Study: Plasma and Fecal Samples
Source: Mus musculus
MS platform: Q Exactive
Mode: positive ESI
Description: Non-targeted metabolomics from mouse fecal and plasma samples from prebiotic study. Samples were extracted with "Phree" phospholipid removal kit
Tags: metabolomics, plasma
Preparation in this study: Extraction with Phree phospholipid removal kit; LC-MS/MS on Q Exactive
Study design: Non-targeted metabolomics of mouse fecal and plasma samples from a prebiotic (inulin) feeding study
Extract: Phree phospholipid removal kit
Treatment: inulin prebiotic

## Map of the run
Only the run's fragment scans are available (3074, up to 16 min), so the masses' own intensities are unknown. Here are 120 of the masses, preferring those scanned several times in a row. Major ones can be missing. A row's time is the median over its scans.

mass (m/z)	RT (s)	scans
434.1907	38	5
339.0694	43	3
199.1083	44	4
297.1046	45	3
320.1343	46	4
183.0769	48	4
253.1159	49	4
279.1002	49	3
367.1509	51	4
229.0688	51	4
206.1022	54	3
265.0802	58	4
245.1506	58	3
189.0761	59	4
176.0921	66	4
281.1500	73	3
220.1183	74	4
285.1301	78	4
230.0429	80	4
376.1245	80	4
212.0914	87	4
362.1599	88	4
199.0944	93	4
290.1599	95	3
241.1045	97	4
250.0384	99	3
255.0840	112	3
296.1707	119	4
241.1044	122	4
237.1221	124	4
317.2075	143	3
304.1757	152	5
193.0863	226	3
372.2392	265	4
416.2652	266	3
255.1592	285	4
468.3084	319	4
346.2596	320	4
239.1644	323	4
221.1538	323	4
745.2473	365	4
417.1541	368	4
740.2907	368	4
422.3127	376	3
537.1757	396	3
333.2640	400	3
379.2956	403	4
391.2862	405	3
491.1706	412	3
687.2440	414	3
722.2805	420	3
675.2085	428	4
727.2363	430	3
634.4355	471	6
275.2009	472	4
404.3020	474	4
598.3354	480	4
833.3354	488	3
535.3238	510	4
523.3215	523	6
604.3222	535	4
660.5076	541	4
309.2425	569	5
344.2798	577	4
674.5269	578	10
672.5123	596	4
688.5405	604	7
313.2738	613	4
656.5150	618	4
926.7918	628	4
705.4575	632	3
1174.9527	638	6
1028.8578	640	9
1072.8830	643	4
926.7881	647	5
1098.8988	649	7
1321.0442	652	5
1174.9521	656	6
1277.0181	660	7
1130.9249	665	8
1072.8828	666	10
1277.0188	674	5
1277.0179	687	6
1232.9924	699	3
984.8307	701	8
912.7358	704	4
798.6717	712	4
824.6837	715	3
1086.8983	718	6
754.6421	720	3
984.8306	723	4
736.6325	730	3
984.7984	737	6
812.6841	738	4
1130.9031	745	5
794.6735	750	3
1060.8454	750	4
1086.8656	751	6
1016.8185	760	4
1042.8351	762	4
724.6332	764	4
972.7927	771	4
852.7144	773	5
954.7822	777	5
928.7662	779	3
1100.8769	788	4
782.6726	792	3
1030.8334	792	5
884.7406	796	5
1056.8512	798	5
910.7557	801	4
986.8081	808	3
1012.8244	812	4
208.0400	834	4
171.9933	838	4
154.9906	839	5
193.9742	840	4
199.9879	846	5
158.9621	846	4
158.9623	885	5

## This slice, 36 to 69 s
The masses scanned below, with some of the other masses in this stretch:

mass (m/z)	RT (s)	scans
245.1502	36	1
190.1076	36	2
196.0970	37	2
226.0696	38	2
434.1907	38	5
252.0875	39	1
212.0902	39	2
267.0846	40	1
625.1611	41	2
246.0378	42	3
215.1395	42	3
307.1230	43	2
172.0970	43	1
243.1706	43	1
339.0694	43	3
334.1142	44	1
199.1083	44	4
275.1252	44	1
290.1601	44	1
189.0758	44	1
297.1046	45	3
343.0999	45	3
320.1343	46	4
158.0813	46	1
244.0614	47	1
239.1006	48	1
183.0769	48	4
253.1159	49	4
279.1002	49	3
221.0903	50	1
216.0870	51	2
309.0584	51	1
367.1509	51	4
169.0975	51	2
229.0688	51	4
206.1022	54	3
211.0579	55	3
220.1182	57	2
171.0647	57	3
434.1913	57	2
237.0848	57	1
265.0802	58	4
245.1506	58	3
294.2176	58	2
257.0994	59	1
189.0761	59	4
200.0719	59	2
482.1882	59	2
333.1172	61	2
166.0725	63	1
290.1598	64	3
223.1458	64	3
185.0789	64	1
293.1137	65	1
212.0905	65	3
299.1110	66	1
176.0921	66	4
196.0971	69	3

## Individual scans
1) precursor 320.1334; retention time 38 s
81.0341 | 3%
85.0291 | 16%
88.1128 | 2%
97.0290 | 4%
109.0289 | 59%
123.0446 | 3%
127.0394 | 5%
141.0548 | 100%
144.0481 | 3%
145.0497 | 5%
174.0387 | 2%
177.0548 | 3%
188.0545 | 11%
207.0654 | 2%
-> Ion C13H22NO8+, likely [M+NH4]+ of C13H18O8; structure open.
Candidates for C13H18O8 [M+NH4]+, with the chance of each:
  Methoxybenzenediol + O-Hex, COc1cc(O)ccc1OC1OC(CO)C(O)C(O)C1O 26%
  COc1cc(O)cc(OC2OC(CO)C(O)C(O)C2O)c1 13%
  Tachioside, COc1cc(OC2OC(CO)C(O)C(O)C2O)ccc1O 12%
  COc1ccc(O)c(OC2OC(CO)C(O)C(O)C2O)c1 7%
  COc1c(O)cccc1OC1OC(CO)C(O)C(O)C1O 6%
  not listed 36%
Peak formulas, by exact mass:
  85.0291 C4H5O2+
  109.0289 C6H5O2+
  127.0394 C6H7O3+
  141.0548 C7H9O3+
  145.0497 C6H9O4+

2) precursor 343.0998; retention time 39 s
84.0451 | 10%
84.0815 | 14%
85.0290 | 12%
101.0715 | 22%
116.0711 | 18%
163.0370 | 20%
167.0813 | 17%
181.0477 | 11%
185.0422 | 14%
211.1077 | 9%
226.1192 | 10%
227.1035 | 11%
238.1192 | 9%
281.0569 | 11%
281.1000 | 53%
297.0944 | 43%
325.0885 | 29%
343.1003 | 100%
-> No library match. Ranked ion formulas (unconfirmed): C11H15N6O7+ 0.34; C11H23N2O6S2+ 0.09. Mass differences fit CH2O2 to 297.0944, C6H10O5 to 181.0477, C6H12O6 to 163.0370. Small ions: 116.0711 C5H10NO2+, 101.0715 C4H9N2O+, 85.0290 C4H5O2+, 84.0815 C5H10N+, 84.0451 C4H6NO+. Commonly read as 84.0815 (lysine or pipecolate immonium), 84.0451 (glutamate or glutamine fragment), though other structures fit.

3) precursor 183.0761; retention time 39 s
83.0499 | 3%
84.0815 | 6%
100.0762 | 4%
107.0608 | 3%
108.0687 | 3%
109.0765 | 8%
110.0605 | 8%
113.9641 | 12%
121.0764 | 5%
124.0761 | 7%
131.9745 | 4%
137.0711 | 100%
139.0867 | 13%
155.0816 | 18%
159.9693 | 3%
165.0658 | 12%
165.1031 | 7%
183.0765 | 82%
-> Composition C8H11N2O3+; not identified further.
Peak formulas, by exact mass:
  84.0815 C5H10N+ (C3HNO3 lost)
  109.0765 C6H9N2+ (C2H2O3 lost)
  110.0605 C6H8NO+ (C2H3NO2 lost)
  121.0764 C7H9N2+ (CH2O3 lost)
  124.0761 C7H10NO+ (CHNO2 lost)
  137.0711 C7H9N2O+ (CH2O2 lost)
  139.0867 C7H11N2O+ (CO2 lost)
  155.0816 C7H11N2O2+ (CO lost)
  165.0658 C8H9N2O2+ (H2O lost)
  183.0765 precursor

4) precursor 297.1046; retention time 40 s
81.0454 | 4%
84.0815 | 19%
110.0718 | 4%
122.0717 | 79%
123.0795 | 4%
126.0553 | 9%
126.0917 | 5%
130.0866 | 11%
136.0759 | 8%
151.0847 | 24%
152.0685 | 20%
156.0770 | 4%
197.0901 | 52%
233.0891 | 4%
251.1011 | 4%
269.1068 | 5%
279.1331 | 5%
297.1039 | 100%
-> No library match. No formula scored well. Small ions: 136.0759 C8H10NO+, 130.0866 C6H12NO2+, 126.0917 C7H12NO+, 126.0553 C6H8NO2+, 84.0815 C5H10N+, 81.0454 C4H5N2+. Commonly read as 84.0815 (lysine or pipecolate immonium), though other structures fit.

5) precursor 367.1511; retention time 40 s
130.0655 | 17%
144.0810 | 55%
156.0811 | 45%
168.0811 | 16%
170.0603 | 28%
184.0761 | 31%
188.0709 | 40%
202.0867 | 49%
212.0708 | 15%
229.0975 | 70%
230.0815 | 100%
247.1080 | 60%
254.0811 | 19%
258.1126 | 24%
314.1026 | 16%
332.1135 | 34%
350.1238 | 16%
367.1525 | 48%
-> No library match. Ranked ion formulas (unconfirmed): C17H23N2O7+ 0.75. If right, neutral C17H22N2O7, [M+H]+. Assuming C17H23N2O7+: assigned product ions: 350.1238 C17H20NO7+, 332.1135 C17H18NO6+, 314.1026 C17H16NO5+, 258.1126 C15H16NO3+, 254.0811 C15H12NO3+, 247.1080 C13H15N2O3+, 230.0815 C13H12NO3+, 229.0975 C13H13N2O2+, 202.0867 C12H12NO2+, 188.0709 C11H10NO2+, 184.0761 C12H10NO+, 170.0603 C11H8NO+, 168.0811 C12H10N+, 156.0811 C11H10N+, 144.0810 C10H10N+, 130.0655 C9H8N+. Mass differences fit H2O + NH3 to 332.1135.

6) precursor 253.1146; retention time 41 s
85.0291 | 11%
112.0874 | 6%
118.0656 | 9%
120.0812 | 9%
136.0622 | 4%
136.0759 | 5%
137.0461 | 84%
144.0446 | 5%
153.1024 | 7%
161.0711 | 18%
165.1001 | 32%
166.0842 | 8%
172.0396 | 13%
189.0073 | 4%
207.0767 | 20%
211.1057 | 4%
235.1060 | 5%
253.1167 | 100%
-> Tentatively N,N'-Diacetyl-lysine, CC(=O)NCCCCC(NC(C)=O)C(=O)O (C10H18N2O4, [M+Na]+). A better scan would help confirm this.
Candidates for C10H18N2O4 [M+Na]+, with the chance of each:
  N,N'-Diacetyl-lysine, CC(=O)NCCCCC(NC(C)=O)C(=O)O 52%
  not listed 48%
Peak formulas, by exact mass:
  85.0291 C4H5O2+
  118.0656 C8H8N+
  120.0812 C8H10N+
  136.0759 C8H10NO+
  144.0446 C9H6NO+
  153.1024 C8H13N2O+
  161.0711 C9H9N2O+
  165.1001 C7H14N2NaO+ (C3H4O3 lost)
  166.0842 C7H13NNaO2+ (C3H5NO2 lost)
  211.1057 C8H16N2NaO3+ (C2H2O lost)
  235.1060 C10H16N2NaO3+ (H2O lost)
  253.1167 precursor

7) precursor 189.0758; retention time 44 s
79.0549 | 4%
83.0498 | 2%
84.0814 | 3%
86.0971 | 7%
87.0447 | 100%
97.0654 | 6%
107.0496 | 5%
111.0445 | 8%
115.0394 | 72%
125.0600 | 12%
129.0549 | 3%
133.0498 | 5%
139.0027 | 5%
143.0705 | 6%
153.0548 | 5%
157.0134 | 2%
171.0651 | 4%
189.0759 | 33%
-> Composition C8H13O5+; not identified further.
Peak formulas, by exact mass:
  87.0447 C4H7O2+
  97.0654 C6H9O+ (C2H4O4 lost)
  107.0496 C7H7O+
  111.0445 C6H7O2+ (C2H6O3 lost)
  115.0394 C5H7O3+ (C3H6O2 lost)
  125.0600 C7H9O2+ (CH2O2 + H2O lost)
  133.0498 C5H9O4+ (C3H4O lost)
  143.0705 C7H11O3+ (CH2O2 lost)
  153.0548 C8H9O3+ (2 H2O lost)
  171.0651 C8H11O4+ (H2O lost)
  189.0759 precursor

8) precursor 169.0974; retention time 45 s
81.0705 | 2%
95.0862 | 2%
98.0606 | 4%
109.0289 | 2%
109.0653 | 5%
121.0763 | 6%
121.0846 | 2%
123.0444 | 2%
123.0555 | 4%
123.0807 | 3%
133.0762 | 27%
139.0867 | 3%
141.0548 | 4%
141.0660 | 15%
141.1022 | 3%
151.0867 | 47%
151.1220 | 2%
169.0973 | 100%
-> Composition C8H13N2O2+; not identified further.
Peak formulas, by exact mass:
  81.0705 C6H9+ (C2H4N2O2 lost)
  95.0862 C7H11+ (CH2N2O2 lost)
  98.0606 C5H8NO+ (C3H5NO lost)
  109.0653 C7H9O+ (CH4N2O lost)
  121.0763 C7H9N2+ (CH4O2 lost)
  123.0555 C6H7N2O+ (C2H6O lost)
  133.0762 C8H9N2+ (2 H2O lost)
  139.0867 C7H11N2O+ (CH2O lost)
  141.0660 C6H9N2O2+ (C2H4 lost)
  141.1022 C7H13N2O+ (CO lost)
  151.0867 C8H11N2O+ (H2O lost)
  169.0973 precursor

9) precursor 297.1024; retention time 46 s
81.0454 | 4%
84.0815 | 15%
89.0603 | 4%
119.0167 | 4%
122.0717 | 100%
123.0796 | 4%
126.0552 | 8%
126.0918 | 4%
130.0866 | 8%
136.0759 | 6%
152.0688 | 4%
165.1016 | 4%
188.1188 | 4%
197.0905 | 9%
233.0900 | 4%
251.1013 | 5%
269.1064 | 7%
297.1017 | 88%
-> Tentative composition C12H17N4O3S+. A better scan would help confirm this.
Peak formulas, by exact mass:
  81.0454 C4H5N2+
  84.0815 C5H10N+
  122.0717 C6H8N3+
  126.0552 C6H8NO2+
  130.0866 C6H12NO2+
  136.0759 C8H10NO+
  269.1064 C11H17N4O2S+ (CO lost)
  297.1017 precursor

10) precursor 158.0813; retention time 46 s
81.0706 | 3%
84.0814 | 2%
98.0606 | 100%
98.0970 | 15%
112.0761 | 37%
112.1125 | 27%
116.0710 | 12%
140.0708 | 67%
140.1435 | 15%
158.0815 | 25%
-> Composition C7H12NO3+; not identified further.
Peak formulas, by exact mass:
  98.0606 C5H8NO+ (C2H4O2 lost)
  112.0761 C6H10NO+ (CH2O2 lost)
  116.0710 C5H10NO2+ (C2H2O lost)
  140.0708 C7H10NO2+ (H2O lost)
  158.0815 precursor

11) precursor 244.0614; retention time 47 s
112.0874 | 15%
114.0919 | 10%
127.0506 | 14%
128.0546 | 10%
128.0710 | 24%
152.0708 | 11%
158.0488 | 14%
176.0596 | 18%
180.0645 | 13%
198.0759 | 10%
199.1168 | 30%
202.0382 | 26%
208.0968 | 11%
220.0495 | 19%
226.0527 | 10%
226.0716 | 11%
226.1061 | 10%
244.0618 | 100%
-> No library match. No formula scored well. Small ions: 127.0506 C5H7N2O2+.

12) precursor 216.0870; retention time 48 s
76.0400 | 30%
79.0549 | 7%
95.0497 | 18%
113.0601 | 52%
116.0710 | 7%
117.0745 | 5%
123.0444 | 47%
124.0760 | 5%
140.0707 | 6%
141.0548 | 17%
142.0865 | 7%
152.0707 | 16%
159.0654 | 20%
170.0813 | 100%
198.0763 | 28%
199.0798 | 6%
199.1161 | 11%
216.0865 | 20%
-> Ion C9H14NO5+, likely [M+H]+ of C9H13NO5; structure open.
Peak formulas, by exact mass:
  76.0400 C2H6NO2+
  79.0549 C6H7+
  95.0497 C6H7O+
  113.0601 C6H9O2+
  116.0710 C5H10NO2+
  123.0444 C7H7O2+ (C2H7NO3 lost)
  124.0760 C7H10NO+ (C2H4O4 lost)
  140.0707 C7H10NO2+ (C2H4O3 lost)
  141.0548 C7H9O3+ (C2H5NO2 lost)
  142.0865 C7H12NO2+ (C2H2O3 lost)
  152.0707 C8H10NO2+ (CH2O2 + H2O lost)
  159.0654 C7H11O4+ (C2H3NO lost)
  170.0813 C8H12NO3+ (CH2O2 lost)
  198.0763 C9H12NO4+ (H2O lost)
  216.0865 precursor

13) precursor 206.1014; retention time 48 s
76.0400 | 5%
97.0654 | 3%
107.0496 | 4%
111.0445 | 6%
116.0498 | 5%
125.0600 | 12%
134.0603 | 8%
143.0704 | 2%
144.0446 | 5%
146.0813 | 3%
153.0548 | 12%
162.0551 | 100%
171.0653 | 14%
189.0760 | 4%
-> Tentative composition C8H16NO5+. A better scan would help confirm this. Much of the strong signal is not assigned to this ion.

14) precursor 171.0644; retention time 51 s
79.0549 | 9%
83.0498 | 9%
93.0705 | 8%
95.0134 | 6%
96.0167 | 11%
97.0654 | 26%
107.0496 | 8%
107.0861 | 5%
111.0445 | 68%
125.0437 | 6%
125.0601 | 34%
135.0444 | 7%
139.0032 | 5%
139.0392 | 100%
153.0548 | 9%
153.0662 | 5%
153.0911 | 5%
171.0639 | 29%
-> Level 3: related to the [M+H-H2O]+ ion of 3,4-Dihydroxymandelic acid, O=C(O)C(O)c1ccc(O)c(O)c1, with +H4 (+4.0313 Da). 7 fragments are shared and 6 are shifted. Ion formula C8H11O4+. The formula is firmer than the structure.
Peak formulas, by exact mass:
  83.0498 C5H7O+ (C3H4O3 lost)
  93.0705 C7H9+ (CH2O4 lost)
  97.0654 C6H9O+ (C2H2O3 lost)
  107.0496 C7H7O+ (CH2O2 + H2O lost)
  111.0445 C6H7O2+ (C2H4O2 lost)
  125.0601 C7H9O2+ (CH2O2 lost)
  139.0392 C7H7O3+ (CH4O lost)
  153.0548 C8H9O3+ (H2O lost)
  171.0639 precursor

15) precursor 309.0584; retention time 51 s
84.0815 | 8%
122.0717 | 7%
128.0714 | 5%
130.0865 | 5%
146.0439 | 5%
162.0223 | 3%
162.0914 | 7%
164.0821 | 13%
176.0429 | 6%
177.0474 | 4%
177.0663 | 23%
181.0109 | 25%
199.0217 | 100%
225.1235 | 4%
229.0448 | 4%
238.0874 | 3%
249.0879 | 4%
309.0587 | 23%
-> Ion C12H14NaO8+, likely [M+Na]+ of C12H14O8; structure open.
Candidates for C12H14O8 [M+Na]+, with the chance of each:
  O=C(O)C1OC(Oc2cccc(O)c2)C(O)C(O)C1O 18%
  Quinol glucuronide, O=C(O)C1OC(Oc2ccc(O)cc2)C(O)C(O)C1O 15%
  Diphenol glucuronide, O=C(O)C1OC(Oc2ccccc2O)C(O)C(O)C1O 13%
  not listed 54%
Peak formulas, by exact mass:
  181.0109 C6H6NaO5+
  199.0217 C6H8NaO6+
  309.0587 precursor

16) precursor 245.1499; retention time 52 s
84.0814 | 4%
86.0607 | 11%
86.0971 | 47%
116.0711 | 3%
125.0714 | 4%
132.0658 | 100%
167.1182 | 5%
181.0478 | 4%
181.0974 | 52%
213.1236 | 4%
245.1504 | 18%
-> Ion C11H21N2O4+, likely [M+H]+ of C11H20N2O4; structure open. Class: Carboxylic acids and derivatives.
Candidates for C11H20N2O4 [M+H]+, with the chance of each:
  CC(C)CC(N)C(=O)N1CC(O)CC1C(=O)O 10%
  isoleucyl-hydroxyproline, CCC(C)C(N)C(=O)N1CC(O)CC1C(=O)O 7%
  not listed 83%
Peak formulas, by exact mass:
  84.0814 C5H10N+
  86.0607 C4H8NO+
  86.0971 C5H12N+
  132.0658 C5H10NO3+
  167.1182 C9H15N2O+ (C2H6O3 lost)
  181.0974 C9H13N2O2+
  213.1236 C10H17N2O3+ (CH4O lost)
  245.1504 precursor

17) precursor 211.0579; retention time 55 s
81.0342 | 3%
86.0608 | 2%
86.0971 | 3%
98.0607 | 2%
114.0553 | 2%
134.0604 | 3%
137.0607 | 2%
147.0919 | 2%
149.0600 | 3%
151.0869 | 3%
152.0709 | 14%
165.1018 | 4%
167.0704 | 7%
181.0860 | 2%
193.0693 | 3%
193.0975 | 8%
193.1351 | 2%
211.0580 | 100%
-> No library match. No formula scored well. Small ions: 81.0342 C5H5O+.

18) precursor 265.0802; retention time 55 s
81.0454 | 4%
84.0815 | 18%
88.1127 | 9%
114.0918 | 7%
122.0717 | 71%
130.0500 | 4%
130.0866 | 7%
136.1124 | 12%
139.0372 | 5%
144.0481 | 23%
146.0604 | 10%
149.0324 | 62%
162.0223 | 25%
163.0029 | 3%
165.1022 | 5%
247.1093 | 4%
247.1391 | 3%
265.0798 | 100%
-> Composition C10H14N2NaO5+; not identified further.

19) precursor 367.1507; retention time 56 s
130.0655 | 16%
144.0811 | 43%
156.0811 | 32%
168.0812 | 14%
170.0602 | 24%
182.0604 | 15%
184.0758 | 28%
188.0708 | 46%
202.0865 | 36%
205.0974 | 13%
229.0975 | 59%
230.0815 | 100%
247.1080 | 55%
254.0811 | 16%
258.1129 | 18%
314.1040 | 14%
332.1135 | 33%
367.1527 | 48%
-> [M+H]+ of C17H22N2O7; probably 1-beta-D-Glucopyranosyl-L-tryptophan, NC(Cc1cn(C2OC(CO)C(O)C(O)C2O)c2ccccc12)C(=O)O or a near isomer.
Peak formulas, by exact mass:
  130.0655 C9H8N+
  144.0811 C10H10N+
  156.0811 C11H10N+
  168.0812 C12H10N+
  170.0602 C11H8NO+
  182.0604 C12H8NO+
  184.0758 C12H10NO+
  188.0708 C11H10NO2+
  202.0865 C12H12NO2+
  205.0974 C11H13N2O2+
  229.0975 C13H13N2O2+
  230.0815 C13H12NO3+
  247.1080 C13H15N2O3+
  254.0811 C15H12NO3+
  258.1129 C15H16NO3+
  314.1040 C17H16NO5+ (2 H2O + NH3 lost)
  332.1135 C17H18NO6+ (H2O + NH3 lost)
  367.1527 precursor

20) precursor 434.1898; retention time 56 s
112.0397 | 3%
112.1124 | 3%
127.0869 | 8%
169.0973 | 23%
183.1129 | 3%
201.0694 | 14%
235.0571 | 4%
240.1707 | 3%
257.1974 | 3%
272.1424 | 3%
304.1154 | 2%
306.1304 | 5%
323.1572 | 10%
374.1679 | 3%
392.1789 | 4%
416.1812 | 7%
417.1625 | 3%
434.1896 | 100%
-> Ion C17H32N5O4S2+, likely [M+H]+ of C17H31N5O4S2; structure open.
Peak formulas, by exact mass:
  112.0397 C5H6NO2+
  112.1124 C7H14N+
  127.0869 C6H11N2O+
  169.0973 C8H13N2O2+
  183.1129 C9H15N2O2+
  240.1707 C12H22N3O2+
  257.1974 C12H25N4O2+
  272.1424 C12H22N3O2S+
  304.1154 C12H22N3O2S2+
  306.1304 C12H24N3O2S2+
  323.1572 C12H27N4O2S2+
  374.1679 C15H28N5O2S2+ (C2H4O2 lost)
  392.1789 C15H30N5O3S2+ (C2H2O lost)
  416.1812 C17H30N5O3S2+ (H2O lost)
  417.1625 C17H29N4O4S2+ (NH3 lost)
  434.1896 precursor

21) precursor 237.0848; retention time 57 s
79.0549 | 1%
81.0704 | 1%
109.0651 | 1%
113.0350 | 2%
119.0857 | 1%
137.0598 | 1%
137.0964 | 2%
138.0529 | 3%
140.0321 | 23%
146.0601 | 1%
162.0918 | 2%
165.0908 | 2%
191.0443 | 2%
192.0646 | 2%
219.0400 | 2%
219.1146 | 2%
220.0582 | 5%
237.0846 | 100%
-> Ion C9H14N2NaO4+, likely [M+Na]+ of C9H14N2O4; structure open.
Peak formulas, by exact mass:
  79.0549 C6H7+
  81.0704 C6H9+
  109.0651 C7H9O+
  113.0350 C4H5N2O2+
  119.0857 C9H11+
  137.0598 C8H9O2+
  138.0529 C5H9NNaO2+ (C4H5NO2 lost)
  140.0321 C4H7NNaO3+ (C5H7NO lost)
  146.0601 C9H8NO+
  192.0646 C8H11NNaO3+ (CH3NO lost)
  220.0582 C9H11NNaO4+ (NH3 lost)
  237.0846 precursor

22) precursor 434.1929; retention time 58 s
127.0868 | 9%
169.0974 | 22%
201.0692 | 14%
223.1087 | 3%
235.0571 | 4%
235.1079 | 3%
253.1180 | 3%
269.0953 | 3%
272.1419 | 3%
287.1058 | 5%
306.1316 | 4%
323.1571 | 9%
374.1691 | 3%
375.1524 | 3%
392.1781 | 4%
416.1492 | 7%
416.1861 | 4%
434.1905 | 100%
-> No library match. No formula scored well. Mass differences fit C6H10O5 to 272.1419. Small ions: 127.0868 C6H11N2O+.

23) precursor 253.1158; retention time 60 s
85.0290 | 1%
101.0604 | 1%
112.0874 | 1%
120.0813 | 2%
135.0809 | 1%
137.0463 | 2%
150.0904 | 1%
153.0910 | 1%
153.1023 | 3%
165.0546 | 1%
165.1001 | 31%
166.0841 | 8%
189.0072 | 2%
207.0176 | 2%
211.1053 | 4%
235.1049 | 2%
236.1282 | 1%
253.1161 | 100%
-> Tentatively N,N'-Diacetyl-lysine, CC(=O)NCCCCC(NC(C)=O)C(=O)O (C10H18N2O4, [M+Na]+).
Candidates for C10H18N2O4 [M+Na]+, with the chance of each:
  N,N'-Diacetyl-lysine, CC(=O)NCCCCC(NC(C)=O)C(=O)O 68%
  not listed 32%
Peak formulas, by exact mass:
  101.0604 C5H9O2+
  120.0813 C8H10N+
  153.1023 C8H13N2O+
  165.1001 C7H14N2NaO+ (C3H4O3 lost)
  166.0841 C7H13NNaO2+ (C3H5NO2 lost)
  211.1053 C8H16N2NaO3+ (C2H2O lost)
  235.1049 C10H16N2NaO3+ (H2O lost)
  253.1161 precursor

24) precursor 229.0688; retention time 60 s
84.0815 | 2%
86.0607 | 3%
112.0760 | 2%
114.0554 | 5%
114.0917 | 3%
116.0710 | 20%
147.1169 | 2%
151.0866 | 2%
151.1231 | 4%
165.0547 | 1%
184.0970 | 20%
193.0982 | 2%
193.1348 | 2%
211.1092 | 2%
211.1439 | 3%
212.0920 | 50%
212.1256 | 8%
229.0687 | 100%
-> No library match. No formula scored well. Small ions: 86.0607 C4H8NO+.

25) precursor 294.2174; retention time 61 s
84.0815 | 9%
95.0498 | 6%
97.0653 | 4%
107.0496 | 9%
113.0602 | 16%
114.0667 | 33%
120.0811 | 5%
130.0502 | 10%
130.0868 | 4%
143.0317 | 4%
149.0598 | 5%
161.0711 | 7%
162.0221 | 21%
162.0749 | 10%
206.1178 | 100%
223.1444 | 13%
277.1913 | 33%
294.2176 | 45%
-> Composition C16H28N3O2+; not identified further.
Peak formulas, by exact mass:
  84.0815 C5H10N+
  95.0498 C6H7O+
  107.0496 C7H7O+
  113.0602 C6H9O2+
  114.0667 C4H8N3O+
  120.0811 C8H10N+
  149.0598 C9H9O2+
  161.0711 C9H9N2O+
  206.1178 C12H16NO2+ (C4H12N2 lost)
  223.1444 C12H19N2O2+ (C4H9N lost)
  277.1913 C16H25N2O2+ (NH3 lost)
  294.2176 precursor

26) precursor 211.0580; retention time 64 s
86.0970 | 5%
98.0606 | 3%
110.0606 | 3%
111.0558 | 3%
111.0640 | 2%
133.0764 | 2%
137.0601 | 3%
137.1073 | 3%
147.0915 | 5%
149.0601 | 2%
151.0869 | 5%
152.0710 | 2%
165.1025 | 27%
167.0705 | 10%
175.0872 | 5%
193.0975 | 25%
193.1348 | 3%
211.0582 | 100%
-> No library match. No formula scored well.

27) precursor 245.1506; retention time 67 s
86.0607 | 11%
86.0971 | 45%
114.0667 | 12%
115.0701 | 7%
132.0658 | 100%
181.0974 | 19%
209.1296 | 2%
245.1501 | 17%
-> Tentatively CC(C)CC(N)C(=O)N1CC(O)CC1C(=O)O or a related isomer (C11H20N2O4, [M+H]+).
Peak formulas, by exact mass:
  86.0607 C4H8NO+
  86.0971 C5H12N+
  132.0658 C5H10NO3+
  181.0974 C9H13N2O2+
  245.1501 precursor

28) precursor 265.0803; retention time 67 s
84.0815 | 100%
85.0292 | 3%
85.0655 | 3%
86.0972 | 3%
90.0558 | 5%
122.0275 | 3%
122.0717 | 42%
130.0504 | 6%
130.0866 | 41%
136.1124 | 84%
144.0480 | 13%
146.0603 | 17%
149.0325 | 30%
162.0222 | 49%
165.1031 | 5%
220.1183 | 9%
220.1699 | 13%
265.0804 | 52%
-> Tentatively Thymidine, Cc1cn(C2CC(O)C(CO)O2)c(=O)[nH]c1=O (C10H14N2O5, [M+Na]+). A better scan would help confirm this.
Candidates for C10H14N2O5 [M+Na]+, with the chance of each:
  Thymidine, Cc1cn(C2CC(O)C(CO)O2)c(=O)[nH]c1=O 57%
  Cc1cn(C2OCC(O)C2CO)c(=O)nc1O 4%
  not listed 39%
Peak formulas, by exact mass:
  84.0815 C5H10N+
  90.0558 C3H8NO2+
  130.0504 C5H8NO3+
  130.0866 C6H12NO2+
  146.0603 C9H8NO+
  149.0325 C5H6N2NaO2+
  265.0804 precursor

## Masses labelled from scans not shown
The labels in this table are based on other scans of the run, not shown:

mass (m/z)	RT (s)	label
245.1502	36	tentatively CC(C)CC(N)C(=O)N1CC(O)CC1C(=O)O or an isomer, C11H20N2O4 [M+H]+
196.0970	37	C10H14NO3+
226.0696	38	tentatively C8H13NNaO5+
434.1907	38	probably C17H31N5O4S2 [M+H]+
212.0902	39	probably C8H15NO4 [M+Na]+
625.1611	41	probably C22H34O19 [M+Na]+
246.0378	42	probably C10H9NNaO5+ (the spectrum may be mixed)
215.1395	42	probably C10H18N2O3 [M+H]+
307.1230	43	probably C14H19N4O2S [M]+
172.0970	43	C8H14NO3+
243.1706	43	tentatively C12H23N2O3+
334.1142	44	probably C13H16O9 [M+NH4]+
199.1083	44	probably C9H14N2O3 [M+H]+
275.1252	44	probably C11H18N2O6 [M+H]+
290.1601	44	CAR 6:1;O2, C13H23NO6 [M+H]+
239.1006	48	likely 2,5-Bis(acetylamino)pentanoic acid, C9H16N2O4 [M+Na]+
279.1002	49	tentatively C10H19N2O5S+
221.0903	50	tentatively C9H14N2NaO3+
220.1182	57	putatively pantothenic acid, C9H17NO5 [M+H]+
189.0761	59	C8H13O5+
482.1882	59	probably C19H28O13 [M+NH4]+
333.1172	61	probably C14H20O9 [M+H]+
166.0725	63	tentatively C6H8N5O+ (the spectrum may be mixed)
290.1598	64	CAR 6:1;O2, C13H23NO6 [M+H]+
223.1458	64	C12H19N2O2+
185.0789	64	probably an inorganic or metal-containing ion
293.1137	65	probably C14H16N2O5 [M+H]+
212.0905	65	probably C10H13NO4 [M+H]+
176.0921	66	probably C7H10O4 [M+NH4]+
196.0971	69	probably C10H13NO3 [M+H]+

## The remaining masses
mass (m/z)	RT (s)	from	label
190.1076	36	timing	probably [M+H]+ of the molecule that gives 212.0902 (C8H15NO4)
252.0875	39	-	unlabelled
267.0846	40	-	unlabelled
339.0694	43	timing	probably [M+Na]+ of the molecule that gives 334.1142 (C13H16O9)
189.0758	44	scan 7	C8H13O5+
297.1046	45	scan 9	tentatively C12H17N4O3S+
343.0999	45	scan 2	unlabelled
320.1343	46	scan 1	probably C13H18O8 [M+NH4]+
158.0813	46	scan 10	C7H12NO3+
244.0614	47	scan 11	unlabelled
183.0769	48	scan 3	C8H11N2O3+
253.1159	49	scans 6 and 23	tentatively N,N'-Diacetyl-lysine, C10H18N2O4 [M+Na]+
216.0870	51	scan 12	probably C9H13NO5 [M+H]+
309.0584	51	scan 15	probably C12H14O8 [M+Na]+
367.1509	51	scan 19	likely 1-beta-D-Glucopyranosyl-L-tryptophan or an isomer, C17H22N2O7 [M+H]+
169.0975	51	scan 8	C8H13N2O2+
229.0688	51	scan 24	unlabelled
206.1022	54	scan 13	tentatively C8H16NO5+ (the spectrum may be mixed)
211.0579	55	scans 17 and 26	unlabelled
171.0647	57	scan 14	C8H11O4+
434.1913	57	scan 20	probably C17H31N5O4S2 [M+H]+
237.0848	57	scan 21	probably C9H14N2O4 [M+Na]+
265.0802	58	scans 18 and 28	tentatively Thymidine, C10H14N2O5 [M+Na]+
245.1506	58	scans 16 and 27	tentatively CC(C)CC(N)C(=O)N1CC(O)CC1C(=O)O or an isomer, C11H20N2O4 [M+H]+
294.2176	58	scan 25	C16H28N3O2+
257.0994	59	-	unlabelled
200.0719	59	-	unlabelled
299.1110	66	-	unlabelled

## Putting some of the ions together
- At 39 s, 2 masses probably come from one molecule, C8H15NO4: 212.0902 [M+Na]+ and 190.1076 [M+H]+.
- At 44 s, 2 masses probably come from one molecule, C13H16O9: 334.1142 [M+NH4]+ and 339.0694 [M+Na]+.